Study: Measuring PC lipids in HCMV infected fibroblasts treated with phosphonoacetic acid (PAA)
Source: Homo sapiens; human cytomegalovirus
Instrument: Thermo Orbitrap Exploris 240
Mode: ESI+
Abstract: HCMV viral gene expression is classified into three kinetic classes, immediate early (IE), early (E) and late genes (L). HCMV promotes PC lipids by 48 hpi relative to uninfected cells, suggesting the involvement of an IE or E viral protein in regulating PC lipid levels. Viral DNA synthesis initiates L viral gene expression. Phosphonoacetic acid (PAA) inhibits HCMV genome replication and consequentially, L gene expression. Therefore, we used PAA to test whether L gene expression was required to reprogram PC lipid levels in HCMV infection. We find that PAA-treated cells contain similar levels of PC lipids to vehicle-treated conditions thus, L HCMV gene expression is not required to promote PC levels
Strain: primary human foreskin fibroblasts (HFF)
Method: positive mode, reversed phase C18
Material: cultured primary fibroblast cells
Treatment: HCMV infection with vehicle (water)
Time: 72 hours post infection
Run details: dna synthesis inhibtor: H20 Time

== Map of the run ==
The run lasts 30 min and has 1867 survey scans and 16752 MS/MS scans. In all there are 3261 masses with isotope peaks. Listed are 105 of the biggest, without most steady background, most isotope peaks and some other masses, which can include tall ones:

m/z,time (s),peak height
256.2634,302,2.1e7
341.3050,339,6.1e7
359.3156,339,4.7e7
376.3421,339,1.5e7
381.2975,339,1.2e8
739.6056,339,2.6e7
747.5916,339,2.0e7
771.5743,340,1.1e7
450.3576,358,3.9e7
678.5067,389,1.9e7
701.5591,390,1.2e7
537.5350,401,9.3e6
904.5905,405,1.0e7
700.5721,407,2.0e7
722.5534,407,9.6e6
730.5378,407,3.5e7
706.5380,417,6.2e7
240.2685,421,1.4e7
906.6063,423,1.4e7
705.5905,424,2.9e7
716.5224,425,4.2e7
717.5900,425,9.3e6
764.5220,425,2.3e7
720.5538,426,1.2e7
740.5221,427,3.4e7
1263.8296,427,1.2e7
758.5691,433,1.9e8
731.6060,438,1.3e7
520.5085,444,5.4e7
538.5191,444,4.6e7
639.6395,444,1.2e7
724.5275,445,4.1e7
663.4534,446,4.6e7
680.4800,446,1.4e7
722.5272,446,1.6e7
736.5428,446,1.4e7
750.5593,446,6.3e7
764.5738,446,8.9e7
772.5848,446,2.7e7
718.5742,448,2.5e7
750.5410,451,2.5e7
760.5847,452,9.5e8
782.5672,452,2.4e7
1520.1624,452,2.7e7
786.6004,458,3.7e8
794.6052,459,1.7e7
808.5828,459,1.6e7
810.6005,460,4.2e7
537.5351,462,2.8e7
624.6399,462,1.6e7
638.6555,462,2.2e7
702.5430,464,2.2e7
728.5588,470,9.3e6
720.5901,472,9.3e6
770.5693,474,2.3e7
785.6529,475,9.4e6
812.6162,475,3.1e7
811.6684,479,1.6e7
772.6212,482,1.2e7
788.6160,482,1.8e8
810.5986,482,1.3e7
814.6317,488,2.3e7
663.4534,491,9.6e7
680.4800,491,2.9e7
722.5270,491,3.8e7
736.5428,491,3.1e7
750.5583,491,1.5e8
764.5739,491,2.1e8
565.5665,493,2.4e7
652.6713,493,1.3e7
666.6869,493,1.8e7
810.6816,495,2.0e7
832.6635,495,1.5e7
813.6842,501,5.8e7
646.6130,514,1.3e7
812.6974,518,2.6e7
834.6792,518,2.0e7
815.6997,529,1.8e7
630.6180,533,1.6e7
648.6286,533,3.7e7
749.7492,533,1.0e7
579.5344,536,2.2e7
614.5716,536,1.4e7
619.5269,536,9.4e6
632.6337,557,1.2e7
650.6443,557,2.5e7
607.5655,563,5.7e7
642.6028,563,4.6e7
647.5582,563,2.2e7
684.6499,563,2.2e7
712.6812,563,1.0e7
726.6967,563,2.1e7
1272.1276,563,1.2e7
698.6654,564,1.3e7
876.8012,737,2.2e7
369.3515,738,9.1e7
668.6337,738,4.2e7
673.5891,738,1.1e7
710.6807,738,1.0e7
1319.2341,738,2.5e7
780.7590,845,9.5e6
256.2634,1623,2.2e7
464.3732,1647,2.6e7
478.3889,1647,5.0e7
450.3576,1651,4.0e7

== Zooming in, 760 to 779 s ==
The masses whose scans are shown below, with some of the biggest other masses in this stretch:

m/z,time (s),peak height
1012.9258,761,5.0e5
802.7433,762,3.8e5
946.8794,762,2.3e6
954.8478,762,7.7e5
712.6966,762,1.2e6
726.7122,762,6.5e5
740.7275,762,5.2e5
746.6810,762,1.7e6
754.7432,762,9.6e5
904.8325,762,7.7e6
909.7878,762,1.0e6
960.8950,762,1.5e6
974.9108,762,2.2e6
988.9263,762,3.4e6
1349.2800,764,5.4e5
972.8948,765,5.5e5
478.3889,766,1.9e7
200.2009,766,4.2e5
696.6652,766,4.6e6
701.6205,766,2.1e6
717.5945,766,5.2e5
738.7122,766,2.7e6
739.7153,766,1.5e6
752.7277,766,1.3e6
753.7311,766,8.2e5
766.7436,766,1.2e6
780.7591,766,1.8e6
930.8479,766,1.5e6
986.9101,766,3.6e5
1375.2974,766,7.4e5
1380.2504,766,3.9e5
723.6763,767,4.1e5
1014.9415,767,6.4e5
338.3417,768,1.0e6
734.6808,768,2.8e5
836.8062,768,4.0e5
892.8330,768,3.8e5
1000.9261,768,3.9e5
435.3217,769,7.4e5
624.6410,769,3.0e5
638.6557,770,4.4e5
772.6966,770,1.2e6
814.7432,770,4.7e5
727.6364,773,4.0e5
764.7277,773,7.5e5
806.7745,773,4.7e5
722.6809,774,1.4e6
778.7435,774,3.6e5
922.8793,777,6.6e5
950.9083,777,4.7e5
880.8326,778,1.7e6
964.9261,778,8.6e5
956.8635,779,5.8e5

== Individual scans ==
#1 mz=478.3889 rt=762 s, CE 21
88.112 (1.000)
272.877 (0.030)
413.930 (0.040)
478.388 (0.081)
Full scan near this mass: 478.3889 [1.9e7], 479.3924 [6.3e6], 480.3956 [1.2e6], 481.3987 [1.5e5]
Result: Ion formula C29H52NO4+; adduct and structure open. Class: Steroids and steroid derivatives.
Peaks:
88.112 C5H14N+
478.388 C29H52NO4+ precursor

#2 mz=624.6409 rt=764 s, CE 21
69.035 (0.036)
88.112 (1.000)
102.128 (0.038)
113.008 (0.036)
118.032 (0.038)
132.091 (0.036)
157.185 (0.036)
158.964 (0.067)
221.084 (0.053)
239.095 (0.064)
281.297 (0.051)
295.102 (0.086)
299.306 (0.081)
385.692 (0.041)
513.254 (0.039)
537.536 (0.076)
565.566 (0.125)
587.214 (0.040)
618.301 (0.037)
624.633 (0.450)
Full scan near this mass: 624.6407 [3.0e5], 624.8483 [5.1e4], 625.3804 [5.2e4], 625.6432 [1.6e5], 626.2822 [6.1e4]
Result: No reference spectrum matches. Candidate ion formulas, none certain: C39H82N3O2+ 0.10.

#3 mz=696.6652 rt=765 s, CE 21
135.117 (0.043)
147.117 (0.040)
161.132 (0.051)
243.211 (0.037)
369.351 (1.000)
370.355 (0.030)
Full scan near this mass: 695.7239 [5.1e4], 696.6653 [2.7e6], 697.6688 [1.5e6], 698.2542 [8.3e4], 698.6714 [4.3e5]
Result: Lipid: CE 20:1 (C47H82O2, [M+NH4]+).
Peaks:
135.117 C10H15+
161.132 C12H17+
369.351 C27H45+

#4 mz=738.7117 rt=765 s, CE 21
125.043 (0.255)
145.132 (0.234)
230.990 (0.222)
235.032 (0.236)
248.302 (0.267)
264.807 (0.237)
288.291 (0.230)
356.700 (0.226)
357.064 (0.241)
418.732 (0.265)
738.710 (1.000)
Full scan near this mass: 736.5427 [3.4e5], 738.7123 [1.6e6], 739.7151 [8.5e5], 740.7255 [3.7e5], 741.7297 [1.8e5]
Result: Best ion formula, uncertain: C50H92NO2+. This scan alone may not settle the call.

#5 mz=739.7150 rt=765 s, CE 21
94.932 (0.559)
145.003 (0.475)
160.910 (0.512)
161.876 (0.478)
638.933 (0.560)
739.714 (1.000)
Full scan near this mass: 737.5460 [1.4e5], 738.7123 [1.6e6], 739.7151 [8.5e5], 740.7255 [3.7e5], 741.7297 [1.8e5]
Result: Best ion formula, uncertain: C50H92NO2+. What was isolated is the M+1 isotope of that ion.

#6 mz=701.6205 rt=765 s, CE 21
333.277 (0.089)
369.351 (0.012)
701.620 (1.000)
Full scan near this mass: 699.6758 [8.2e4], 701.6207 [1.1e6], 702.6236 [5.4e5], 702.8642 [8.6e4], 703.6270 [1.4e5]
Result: Elutes with scan 3, and together they fit one molecule, C47H82O2, as [M+NH4]+ there and [M+Na]+ here. Tentatively the lipid CE 20:1 (C47H82O2, [M+Na]+).
Peaks:
333.277 C20H38NaO2+
369.351 C27H45+
701.620 C47H82NaO2+ precursor

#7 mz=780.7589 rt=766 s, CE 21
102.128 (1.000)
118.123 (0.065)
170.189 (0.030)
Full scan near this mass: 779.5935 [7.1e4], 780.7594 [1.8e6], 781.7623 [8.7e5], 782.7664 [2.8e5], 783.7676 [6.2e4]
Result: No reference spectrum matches. No formula scored well.

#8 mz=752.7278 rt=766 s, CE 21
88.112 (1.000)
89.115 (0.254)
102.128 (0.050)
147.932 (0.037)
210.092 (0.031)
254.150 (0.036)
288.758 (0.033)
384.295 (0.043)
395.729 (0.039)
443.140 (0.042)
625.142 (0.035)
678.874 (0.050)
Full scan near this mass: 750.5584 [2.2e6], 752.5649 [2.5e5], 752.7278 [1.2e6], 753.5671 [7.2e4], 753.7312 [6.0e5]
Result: Ion formula C51H94NO2+; adduct and structure open. This scan alone may not settle the call.

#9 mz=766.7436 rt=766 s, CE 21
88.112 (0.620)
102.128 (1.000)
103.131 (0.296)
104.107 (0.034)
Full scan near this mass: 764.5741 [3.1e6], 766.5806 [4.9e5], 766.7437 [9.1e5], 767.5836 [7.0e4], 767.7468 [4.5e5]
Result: Best ion formula, uncertain: C52H96NO2+.

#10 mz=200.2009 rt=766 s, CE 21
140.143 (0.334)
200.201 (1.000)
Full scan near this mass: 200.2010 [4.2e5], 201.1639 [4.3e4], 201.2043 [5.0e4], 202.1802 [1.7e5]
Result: C12H26NO+; most likely C12H25NO as [M+H]+. No structure assigned.
Peaks:
140.143 C9H18N+ (C3H8O lost)
200.201 C12H26NO+ precursor

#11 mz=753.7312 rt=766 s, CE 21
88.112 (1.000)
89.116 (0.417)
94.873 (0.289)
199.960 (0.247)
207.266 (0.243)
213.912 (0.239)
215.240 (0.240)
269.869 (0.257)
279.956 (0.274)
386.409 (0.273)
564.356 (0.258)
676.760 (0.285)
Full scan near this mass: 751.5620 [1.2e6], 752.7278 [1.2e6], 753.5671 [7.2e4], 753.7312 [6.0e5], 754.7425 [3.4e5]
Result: Best ion formula, uncertain: C51H94NO2+. What was isolated is the M+1 isotope of that ion.

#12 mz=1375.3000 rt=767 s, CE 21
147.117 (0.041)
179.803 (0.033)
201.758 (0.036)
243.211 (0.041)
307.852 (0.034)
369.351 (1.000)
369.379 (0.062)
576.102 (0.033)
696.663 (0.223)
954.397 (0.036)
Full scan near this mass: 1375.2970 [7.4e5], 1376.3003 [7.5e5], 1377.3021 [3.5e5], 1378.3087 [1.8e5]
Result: Elutes with scan 3, and the two masses fit one molecule, C47H82O2, as [M+NH4]+ there and [2M+NH4]+ here. That would make the ion C94H168NO4+.
Peaks:
147.117 C11H15+
243.211 C18H27+
369.351 C27H45+

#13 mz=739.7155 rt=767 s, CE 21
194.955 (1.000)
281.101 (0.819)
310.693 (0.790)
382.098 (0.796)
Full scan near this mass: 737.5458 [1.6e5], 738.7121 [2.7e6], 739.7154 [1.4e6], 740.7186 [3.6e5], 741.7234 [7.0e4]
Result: Best ion formula, uncertain: C50H92NO2+. What was isolated is the M+1 isotope of that ion.

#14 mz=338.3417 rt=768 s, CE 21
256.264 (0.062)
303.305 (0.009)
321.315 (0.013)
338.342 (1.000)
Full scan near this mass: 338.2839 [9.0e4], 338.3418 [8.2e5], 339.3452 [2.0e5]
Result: Ion formula C22H44NO+; adduct and structure open.
Peaks:
256.264 C16H34NO+ (C6H10 lost)
303.305 C22H39+ (H2O + NH3 lost)
321.315 C22H41O+ (NH3 lost)
338.342 C22H44NO+ precursor

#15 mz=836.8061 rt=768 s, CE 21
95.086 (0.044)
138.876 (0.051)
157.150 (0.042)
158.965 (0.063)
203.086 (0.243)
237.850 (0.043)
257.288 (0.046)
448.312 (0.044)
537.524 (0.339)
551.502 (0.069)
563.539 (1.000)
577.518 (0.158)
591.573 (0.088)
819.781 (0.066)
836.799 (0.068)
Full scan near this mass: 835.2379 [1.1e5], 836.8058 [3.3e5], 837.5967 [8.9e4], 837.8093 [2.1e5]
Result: Best ion formula, uncertain: C53H106NO5+.
Peaks:
95.086 C7H11+
537.524 C35H69O3+
551.502 C35H67O4+
563.539 C37H71O3+
819.781 C53H103O5+ (NH3 lost)
836.799 C53H106NO5+ precursor

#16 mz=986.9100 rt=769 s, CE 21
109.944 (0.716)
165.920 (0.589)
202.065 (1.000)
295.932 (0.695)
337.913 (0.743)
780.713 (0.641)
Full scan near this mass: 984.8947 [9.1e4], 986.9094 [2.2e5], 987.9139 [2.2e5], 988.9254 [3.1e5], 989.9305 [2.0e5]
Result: Best ion formula, uncertain: C63H120NO6+. This scan alone may not settle the call.

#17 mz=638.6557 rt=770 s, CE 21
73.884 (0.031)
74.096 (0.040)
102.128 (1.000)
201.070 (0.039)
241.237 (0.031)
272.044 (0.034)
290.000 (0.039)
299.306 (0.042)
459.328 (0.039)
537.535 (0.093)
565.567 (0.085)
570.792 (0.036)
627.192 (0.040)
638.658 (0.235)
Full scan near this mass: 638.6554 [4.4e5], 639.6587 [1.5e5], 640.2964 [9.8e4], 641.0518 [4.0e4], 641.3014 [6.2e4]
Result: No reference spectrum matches. Candidate ion formulas, none certain: C40H84N3O2+ 0.54. If C40H84N3O2+: assigned ions: 565.567 C36H73N2O2+, 537.535 C34H69N2O2+, 299.306 C18H39N2O+, 102.128 C6H16N+, 74.096 C4H12N+.

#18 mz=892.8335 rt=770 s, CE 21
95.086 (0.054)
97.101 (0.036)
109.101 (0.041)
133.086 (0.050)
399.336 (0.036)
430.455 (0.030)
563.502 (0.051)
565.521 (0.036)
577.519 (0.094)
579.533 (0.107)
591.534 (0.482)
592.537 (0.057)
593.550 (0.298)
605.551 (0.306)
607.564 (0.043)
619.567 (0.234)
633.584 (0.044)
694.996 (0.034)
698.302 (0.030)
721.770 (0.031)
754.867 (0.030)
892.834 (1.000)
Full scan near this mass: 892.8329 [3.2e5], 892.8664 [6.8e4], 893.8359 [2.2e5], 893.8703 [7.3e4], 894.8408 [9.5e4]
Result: triacylglycerol; TG 53:1; C56H106O6; [M+NH4]+.
Peaks:
95.086 C7H11+
97.101 C7H13+
109.101 C8H13+
563.502 C36H67O4+
577.519 C37H69O4+
579.533 C37H71O4+
591.534 C38H71O4+
593.550 C38H73O4+
605.551 C39H73O4+
619.567 C40H75O4+
892.834 C56H110NO6+ precursor

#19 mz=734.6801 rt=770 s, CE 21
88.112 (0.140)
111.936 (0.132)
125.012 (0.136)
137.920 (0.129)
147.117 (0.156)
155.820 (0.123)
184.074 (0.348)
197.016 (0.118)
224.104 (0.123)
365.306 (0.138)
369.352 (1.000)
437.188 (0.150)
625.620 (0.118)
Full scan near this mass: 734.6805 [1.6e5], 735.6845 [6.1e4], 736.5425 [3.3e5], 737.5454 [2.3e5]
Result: Precursor ion composition C50H88NO2+; no structure assigned.
Peaks:
88.112 C5H14N+
147.117 C11H15+
369.352 C27H45+

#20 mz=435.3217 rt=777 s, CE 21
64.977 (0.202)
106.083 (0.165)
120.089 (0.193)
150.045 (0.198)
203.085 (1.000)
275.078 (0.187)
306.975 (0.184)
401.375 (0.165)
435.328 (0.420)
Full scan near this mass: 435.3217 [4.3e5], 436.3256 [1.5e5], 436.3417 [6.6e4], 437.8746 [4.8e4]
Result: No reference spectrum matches. Candidate ion formulas, none certain: C25H43N2O4+ 0.40.

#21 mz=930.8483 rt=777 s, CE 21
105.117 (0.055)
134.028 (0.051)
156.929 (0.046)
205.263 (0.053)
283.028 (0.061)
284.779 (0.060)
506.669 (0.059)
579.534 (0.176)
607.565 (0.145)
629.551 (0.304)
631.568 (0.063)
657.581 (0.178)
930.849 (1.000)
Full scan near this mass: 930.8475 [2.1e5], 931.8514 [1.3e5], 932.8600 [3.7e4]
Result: Level 3: TG 56:3 | C59H108O6 | [M+NH4]+.
Peaks:
579.534 C37H71O4+
607.565 C39H75O4+
629.551 C41H73O4+
657.581 C43H77O4+
930.849 C59H112NO6+ precursor

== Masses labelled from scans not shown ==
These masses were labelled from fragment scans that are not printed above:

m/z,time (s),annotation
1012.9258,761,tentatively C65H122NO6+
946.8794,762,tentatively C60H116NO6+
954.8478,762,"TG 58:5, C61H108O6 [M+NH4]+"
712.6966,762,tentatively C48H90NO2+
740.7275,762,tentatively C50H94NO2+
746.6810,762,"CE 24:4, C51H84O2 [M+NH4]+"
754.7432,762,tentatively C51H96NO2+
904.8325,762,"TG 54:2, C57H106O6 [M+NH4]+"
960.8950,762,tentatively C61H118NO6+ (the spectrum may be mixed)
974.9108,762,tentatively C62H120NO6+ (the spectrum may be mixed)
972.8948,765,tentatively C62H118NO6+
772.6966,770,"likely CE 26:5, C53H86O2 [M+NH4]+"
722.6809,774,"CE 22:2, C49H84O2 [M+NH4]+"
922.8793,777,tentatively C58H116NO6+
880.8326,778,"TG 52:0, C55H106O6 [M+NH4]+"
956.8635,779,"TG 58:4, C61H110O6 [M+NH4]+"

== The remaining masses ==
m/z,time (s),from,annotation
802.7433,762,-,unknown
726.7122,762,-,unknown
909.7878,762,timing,probably [M+Na]+ of the molecule that gives 904.8325 (TG 54:2)
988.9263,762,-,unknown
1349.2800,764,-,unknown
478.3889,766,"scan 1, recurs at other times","C29H52NO4+ (perhaps background, or a peak's tail)"
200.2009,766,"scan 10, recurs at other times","probably C12H25NO [M+H]+ (perhaps background, or a peak's tail)"
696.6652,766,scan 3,"CE 20:1, C47H82O2 [M+NH4]+"
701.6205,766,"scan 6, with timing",probably [M+Na]+ of the molecule that gives 696.6652 (CE 20:1)
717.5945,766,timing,probably [M+K]+ of the molecule that gives 696.6652 (CE 20:1)
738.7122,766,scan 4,tentatively C50H92NO2+
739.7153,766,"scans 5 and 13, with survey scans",probably an isotope peak of 738.7122
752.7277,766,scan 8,probably C51H94NO2+
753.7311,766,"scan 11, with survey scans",probably an isotope peak of 752.7277
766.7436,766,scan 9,tentatively C52H96NO2+
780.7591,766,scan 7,unknown
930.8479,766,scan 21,"TG 56:3, C59H108O6 [M+NH4]+"
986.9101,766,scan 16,tentatively C63H120NO6+
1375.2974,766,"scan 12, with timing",probably [2M+NH4]+ of the molecule that gives 696.6652 (CE 20:1)
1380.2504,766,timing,probably [2M+Na]+ of the molecule that gives 696.6652 (CE 20:1)
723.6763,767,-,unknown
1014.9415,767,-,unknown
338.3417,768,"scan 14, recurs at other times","C22H44NO+ (perhaps background, or a peak's tail)"
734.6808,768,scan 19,C50H88NO2+
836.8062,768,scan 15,tentatively C53H106NO5+
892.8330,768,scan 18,"TG 53:1, C56H106O6 [M+NH4]+"
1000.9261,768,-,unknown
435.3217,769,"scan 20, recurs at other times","unknown (perhaps background, or a peak's tail)"
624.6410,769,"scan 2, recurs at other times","unknown (perhaps background, or a peak's tail)"
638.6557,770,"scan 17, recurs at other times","unknown (perhaps background, or a peak's tail)"
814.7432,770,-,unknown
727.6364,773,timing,probably [M+Na]+ of the molecule that gives 722.6809 (CE 22:2)
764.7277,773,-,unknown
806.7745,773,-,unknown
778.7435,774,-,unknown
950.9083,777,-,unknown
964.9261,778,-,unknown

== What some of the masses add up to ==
- At 762 s, 2 masses probably come from one molecule, TG 54:2 (C57H106O6): 904.8325 [M+NH4]+ and 909.7878 [M+Na]+.
- At 766 s, 5 masses probably come from one molecule, CE 20:1 (C47H82O2): 696.6652 [M+NH4]+, 701.6205 [M+Na]+, 717.5945 [M+K]+, 1380.2504 [2M+Na]+ and 1375.2974 [2M+NH4]+.
- At 774 s, 2 masses probably come from one molecule, CE 22:2 (C49H84O2): 722.6809 [M+NH4]+ and 727.6364 [M+Na]+.